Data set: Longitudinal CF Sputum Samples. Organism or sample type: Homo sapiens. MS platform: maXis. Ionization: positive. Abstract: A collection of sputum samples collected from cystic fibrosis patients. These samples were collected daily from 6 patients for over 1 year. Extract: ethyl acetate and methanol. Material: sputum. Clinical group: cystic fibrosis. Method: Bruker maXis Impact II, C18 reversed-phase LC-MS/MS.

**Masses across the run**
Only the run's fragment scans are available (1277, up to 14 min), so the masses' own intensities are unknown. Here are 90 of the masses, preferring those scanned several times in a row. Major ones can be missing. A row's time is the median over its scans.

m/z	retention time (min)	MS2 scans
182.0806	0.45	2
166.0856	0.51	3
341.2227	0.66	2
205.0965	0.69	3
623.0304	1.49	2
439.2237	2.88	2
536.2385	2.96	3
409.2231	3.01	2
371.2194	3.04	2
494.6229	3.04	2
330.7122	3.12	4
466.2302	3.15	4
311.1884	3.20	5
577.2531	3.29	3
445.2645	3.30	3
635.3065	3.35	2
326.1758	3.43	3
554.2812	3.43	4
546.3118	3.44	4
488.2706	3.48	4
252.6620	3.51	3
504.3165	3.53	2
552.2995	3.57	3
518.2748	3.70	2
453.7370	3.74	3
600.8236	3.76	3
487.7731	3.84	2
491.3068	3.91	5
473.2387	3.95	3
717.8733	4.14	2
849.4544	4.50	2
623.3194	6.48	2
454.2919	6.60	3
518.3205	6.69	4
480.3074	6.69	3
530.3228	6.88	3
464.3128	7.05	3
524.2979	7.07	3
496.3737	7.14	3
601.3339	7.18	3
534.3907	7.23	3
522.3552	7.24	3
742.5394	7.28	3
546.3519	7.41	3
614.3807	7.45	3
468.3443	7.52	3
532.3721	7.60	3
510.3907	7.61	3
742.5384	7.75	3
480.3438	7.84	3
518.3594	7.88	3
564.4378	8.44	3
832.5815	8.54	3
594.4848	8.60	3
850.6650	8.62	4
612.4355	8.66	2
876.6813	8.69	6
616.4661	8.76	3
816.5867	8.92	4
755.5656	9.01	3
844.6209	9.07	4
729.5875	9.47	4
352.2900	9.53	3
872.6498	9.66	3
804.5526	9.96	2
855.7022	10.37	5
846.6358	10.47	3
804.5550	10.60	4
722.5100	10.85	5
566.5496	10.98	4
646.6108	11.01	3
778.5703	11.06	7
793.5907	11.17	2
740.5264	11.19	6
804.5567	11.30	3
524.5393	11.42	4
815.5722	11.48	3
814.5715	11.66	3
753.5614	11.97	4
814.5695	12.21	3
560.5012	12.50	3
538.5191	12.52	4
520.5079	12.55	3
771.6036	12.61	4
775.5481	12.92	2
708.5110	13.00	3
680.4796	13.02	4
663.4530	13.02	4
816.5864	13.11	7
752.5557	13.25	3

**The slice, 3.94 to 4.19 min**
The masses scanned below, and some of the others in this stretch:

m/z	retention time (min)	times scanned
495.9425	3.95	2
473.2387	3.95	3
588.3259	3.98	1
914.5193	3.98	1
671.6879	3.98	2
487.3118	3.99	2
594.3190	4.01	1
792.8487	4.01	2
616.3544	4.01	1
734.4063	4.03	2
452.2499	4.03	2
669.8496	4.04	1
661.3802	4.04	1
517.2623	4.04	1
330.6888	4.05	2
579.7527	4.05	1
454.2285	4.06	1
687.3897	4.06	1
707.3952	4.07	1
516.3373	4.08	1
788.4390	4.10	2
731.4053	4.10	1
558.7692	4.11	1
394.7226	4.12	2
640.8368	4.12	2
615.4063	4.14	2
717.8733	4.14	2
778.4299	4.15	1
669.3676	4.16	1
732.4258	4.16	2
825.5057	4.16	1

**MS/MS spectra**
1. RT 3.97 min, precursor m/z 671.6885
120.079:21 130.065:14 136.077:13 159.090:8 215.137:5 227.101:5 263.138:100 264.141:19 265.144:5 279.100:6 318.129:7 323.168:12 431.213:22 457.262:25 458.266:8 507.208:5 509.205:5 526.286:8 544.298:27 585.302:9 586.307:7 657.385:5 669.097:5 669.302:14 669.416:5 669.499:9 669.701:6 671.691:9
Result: Fragments with one fitting formula: 130.065 C9H8N+, 120.079 C8H10N+.

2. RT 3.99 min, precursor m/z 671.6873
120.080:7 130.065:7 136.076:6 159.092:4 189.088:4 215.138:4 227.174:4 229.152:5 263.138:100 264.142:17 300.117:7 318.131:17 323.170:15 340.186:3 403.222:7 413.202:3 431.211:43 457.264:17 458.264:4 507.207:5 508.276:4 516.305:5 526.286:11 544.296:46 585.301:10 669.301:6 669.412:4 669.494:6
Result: Fragments with one fitting formula: 136.076 C8H10NO+, 120.080 C8H10N+.

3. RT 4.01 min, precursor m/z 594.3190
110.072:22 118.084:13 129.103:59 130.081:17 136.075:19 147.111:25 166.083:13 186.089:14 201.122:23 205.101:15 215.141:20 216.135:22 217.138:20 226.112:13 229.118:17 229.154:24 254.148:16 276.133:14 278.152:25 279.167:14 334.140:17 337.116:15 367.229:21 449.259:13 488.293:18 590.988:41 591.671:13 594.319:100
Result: Fragments with one fitting formula: 147.111 C6H15N2O2+, 136.075 C8H10NO+.

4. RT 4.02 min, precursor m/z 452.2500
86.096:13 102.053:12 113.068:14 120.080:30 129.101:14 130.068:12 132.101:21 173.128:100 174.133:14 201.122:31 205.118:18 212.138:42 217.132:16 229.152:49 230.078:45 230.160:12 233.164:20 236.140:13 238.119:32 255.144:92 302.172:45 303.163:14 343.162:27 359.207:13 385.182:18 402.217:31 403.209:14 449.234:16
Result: Best ion formula, uncertain: C20H38NO10+. The call may need more than this one scan.

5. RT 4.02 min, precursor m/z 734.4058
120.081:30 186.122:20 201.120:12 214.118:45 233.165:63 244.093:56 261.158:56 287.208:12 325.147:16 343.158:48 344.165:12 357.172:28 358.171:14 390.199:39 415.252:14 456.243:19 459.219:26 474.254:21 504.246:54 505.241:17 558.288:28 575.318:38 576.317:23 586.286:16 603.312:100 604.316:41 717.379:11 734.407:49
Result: Ion C35H56N7O10+, likely [M+H]+ of C35H55N7O10; structure open.
Annotated peaks:
734.407 C35H56N7O10+ (precursor)
717.379 C35H53N6O10+ loss of NH3
576.317 C32H42N5O5+
504.246 C26H36N2O8+•
474.254 C20H36N5O8+
456.243 C20H34N5O7+
358.171 C14H24N5O6+
261.158 C15H21N2O2+
233.165 C14H21N2O+
214.118 C9H16N3O3+
186.122 C8H16N3O2+

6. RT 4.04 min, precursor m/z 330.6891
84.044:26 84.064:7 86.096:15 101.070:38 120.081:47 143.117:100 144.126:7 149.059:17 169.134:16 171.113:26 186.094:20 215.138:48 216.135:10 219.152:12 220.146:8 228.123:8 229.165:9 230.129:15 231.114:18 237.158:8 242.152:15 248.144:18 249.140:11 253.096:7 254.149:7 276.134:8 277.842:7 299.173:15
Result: Fragments with one fitting formula: 101.070 C4H9N2O+, 86.096 C5H12N+, 84.044 C4H6NO+.

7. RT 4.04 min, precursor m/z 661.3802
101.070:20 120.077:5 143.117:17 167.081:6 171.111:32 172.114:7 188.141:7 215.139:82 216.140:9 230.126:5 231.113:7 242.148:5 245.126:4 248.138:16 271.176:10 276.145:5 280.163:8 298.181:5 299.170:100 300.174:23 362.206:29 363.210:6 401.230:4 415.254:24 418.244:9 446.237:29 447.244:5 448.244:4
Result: Fragments with one fitting formula: 167.081 C8H11N2O2+, 143.117 C7H15N2O+, 101.070 C4H9N2O+.

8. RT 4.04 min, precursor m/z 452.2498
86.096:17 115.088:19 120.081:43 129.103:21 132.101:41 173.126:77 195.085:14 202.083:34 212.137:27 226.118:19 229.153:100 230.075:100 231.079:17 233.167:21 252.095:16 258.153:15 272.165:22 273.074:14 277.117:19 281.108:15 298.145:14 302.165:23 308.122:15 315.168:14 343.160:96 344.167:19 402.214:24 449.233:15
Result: Best ion formula, uncertain: C20H38NO10+. The call may need more than this one scan. Some main peaks are unassigned, so the spectrum may be mixed.

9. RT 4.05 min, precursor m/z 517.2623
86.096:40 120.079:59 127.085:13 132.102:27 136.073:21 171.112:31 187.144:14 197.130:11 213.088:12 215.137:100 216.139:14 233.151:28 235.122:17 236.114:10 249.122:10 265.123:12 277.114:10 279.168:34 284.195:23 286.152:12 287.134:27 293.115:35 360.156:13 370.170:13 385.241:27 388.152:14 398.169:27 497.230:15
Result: Fragments with one fitting formula: 132.102 C6H14NO2+, 120.079 C8H10N+, 86.096 C5H12N+.

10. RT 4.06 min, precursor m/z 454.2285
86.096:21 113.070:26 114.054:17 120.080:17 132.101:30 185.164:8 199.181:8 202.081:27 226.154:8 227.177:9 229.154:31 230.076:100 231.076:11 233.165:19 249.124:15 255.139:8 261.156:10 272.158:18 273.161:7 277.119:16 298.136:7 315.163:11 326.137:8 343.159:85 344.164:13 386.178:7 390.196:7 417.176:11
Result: Fragments with one fitting formula: 120.080 C8H10N+, 114.054 C5H8NO2+, 113.070 C5H9N2O+, 86.096 C5H12N+.

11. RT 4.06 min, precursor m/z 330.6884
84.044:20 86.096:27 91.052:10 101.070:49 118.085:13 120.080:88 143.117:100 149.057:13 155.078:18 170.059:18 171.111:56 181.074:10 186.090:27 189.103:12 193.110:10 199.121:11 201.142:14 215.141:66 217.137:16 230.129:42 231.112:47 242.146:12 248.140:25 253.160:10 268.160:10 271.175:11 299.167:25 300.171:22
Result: Fragments with one fitting formula: 120.080 C8H10N+, 101.070 C4H9N2O+, 86.096 C5H12N+, 84.044 C4H6NO+.

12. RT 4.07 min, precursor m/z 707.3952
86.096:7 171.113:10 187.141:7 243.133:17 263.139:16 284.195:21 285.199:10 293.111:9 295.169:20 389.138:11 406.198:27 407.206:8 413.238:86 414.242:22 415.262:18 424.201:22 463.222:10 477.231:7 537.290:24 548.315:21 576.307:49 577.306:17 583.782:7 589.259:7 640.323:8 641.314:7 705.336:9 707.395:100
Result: Ion C34H55N6O10+, likely [M+H]+ of C34H54N6O10; structure open. A better scan would help confirm this.
Annotated peaks:
707.395 C34H55N6O10+ (precursor)
577.306 C28H43N5O8+•
576.307 C33H42N3O6+
548.315 C25H46N3O10+
537.290 C26H41N4O8+
477.231 C23H33N4O7+
424.201 C15H30N5O9+
389.138 C13H21N6O8+
295.169 C20H23O2+
293.111 C14H17N2O5+
284.195 C14H26N3O3+
263.139 C17H17N3+•
86.096 C5H12N+

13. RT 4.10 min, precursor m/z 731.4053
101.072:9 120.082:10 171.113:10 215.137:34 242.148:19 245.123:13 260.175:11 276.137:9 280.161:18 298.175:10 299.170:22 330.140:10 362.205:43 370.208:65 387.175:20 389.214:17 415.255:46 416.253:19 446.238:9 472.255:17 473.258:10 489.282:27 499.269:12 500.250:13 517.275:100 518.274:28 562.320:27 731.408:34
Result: Best ion formula, uncertain: C35H55N8O9+. A better scan would help confirm this.
Annotated peaks:
731.408 C35H55N8O9+ (precursor)
562.320 C28H44N5O7+
518.274 C28H40NO8+
362.205 C19H28N3O4+
330.140 C12H20N5O6+
280.161 C9H22N5O5+
276.137 C19H18NO+
260.175 C15H22N3O+
245.123 C9H17N4O4+
242.148 C11H20N3O3+
215.137 C10H19N2O3+
171.113 C8H15N2O2+

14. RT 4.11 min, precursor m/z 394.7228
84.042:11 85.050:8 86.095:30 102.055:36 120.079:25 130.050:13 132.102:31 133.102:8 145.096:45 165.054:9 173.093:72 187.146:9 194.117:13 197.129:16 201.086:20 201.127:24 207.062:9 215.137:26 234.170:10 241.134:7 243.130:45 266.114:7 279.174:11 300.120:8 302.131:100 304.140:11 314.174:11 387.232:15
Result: Fragments with one fitting formula: 132.102 C6H14NO2+, 130.050 C5H8NO3+, 102.055 C4H8NO2+.

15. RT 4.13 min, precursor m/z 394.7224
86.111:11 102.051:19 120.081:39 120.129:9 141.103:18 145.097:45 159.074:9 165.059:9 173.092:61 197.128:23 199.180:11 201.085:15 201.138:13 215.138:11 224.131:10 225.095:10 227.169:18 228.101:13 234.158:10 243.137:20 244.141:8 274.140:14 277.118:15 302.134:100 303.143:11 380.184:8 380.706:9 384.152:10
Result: Fragments with one fitting formula: 145.097 C6H13N2O2+, 120.081 C8H10N+.

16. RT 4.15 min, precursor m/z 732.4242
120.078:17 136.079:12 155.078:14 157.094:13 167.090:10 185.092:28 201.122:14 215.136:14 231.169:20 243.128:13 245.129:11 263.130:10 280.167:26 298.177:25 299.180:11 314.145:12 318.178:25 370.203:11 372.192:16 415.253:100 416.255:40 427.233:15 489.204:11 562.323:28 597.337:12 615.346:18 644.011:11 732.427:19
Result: Ion C36H58N7O9+, likely [M+H]+ of C36H57N7O9; structure open.
Annotated peaks:
732.427 C36H58N7O9+ (precursor)
615.346 C31H47N6O7+
415.253 C19H35N4O6+
370.203 C11H28N7O7+
314.145 C12H20N5O5+
298.177 C15H20N7+
263.130 C18H17NO+•
243.128 C6H19N4O6+
231.169 C11H23N2O3+
185.092 C8H13N2O3+
167.090 C6H15O5+

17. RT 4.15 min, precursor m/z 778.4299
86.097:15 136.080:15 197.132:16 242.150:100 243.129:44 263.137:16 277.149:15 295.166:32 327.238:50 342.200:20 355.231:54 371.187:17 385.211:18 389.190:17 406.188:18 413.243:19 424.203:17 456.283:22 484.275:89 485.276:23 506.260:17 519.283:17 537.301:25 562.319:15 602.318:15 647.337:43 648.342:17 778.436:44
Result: Ion C37H60N7O11+, likely [M+H]+ of C37H59N7O11; structure open. A better scan would help confirm this.
Annotated peaks:
778.436 C37H60N7O11+ (precursor)
456.283 C26H38N3O4+
342.200 C16H28N3O5+
327.238 C16H31N4O3+
295.166 C16H19N6+
277.149 C10H21N4O5+
263.137 C14H19N2O3+
243.129 C6H19N4O6+
197.132 C15H17+
86.097 C5H12N+

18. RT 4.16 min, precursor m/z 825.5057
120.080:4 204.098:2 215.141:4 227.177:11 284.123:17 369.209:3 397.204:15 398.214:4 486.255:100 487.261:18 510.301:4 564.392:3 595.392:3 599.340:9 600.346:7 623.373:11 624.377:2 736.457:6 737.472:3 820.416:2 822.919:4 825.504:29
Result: Best ion formula, uncertain: C39H69N8O11+.
Annotated peaks:
825.504 C39H69N8O11+ (precursor)
736.457 C36H62N7O9+ loss of C3H7NO2
623.373 C30H51N6O8+
600.346 C29H50N3O10+

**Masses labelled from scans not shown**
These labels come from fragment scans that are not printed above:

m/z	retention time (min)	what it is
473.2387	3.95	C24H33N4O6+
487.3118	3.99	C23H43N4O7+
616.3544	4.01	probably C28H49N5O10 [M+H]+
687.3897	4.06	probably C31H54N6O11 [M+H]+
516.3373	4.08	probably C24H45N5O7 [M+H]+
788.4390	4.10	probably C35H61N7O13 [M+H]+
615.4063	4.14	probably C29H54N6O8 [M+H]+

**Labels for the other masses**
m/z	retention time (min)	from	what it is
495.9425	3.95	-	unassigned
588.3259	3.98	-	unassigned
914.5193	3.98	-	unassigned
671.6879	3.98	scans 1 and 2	unassigned
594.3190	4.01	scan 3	unassigned
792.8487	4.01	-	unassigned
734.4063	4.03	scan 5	probably C35H55N7O10 [M+H]+
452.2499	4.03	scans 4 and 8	tentatively C20H38NO10+
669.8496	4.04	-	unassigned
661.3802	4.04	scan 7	unassigned
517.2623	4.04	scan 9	unassigned
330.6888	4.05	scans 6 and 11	unassigned
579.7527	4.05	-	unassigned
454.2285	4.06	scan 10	unassigned
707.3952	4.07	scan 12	probably C34H54N6O10 [M+H]+
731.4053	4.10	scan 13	tentatively C35H55N8O9+
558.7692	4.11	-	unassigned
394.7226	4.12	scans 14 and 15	unassigned
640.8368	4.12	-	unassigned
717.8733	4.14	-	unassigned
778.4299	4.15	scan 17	probably C37H59N7O11 [M+H]+
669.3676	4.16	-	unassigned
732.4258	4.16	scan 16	probably C36H57N7O9 [M+H]+
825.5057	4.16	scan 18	tentatively C39H69N8O11+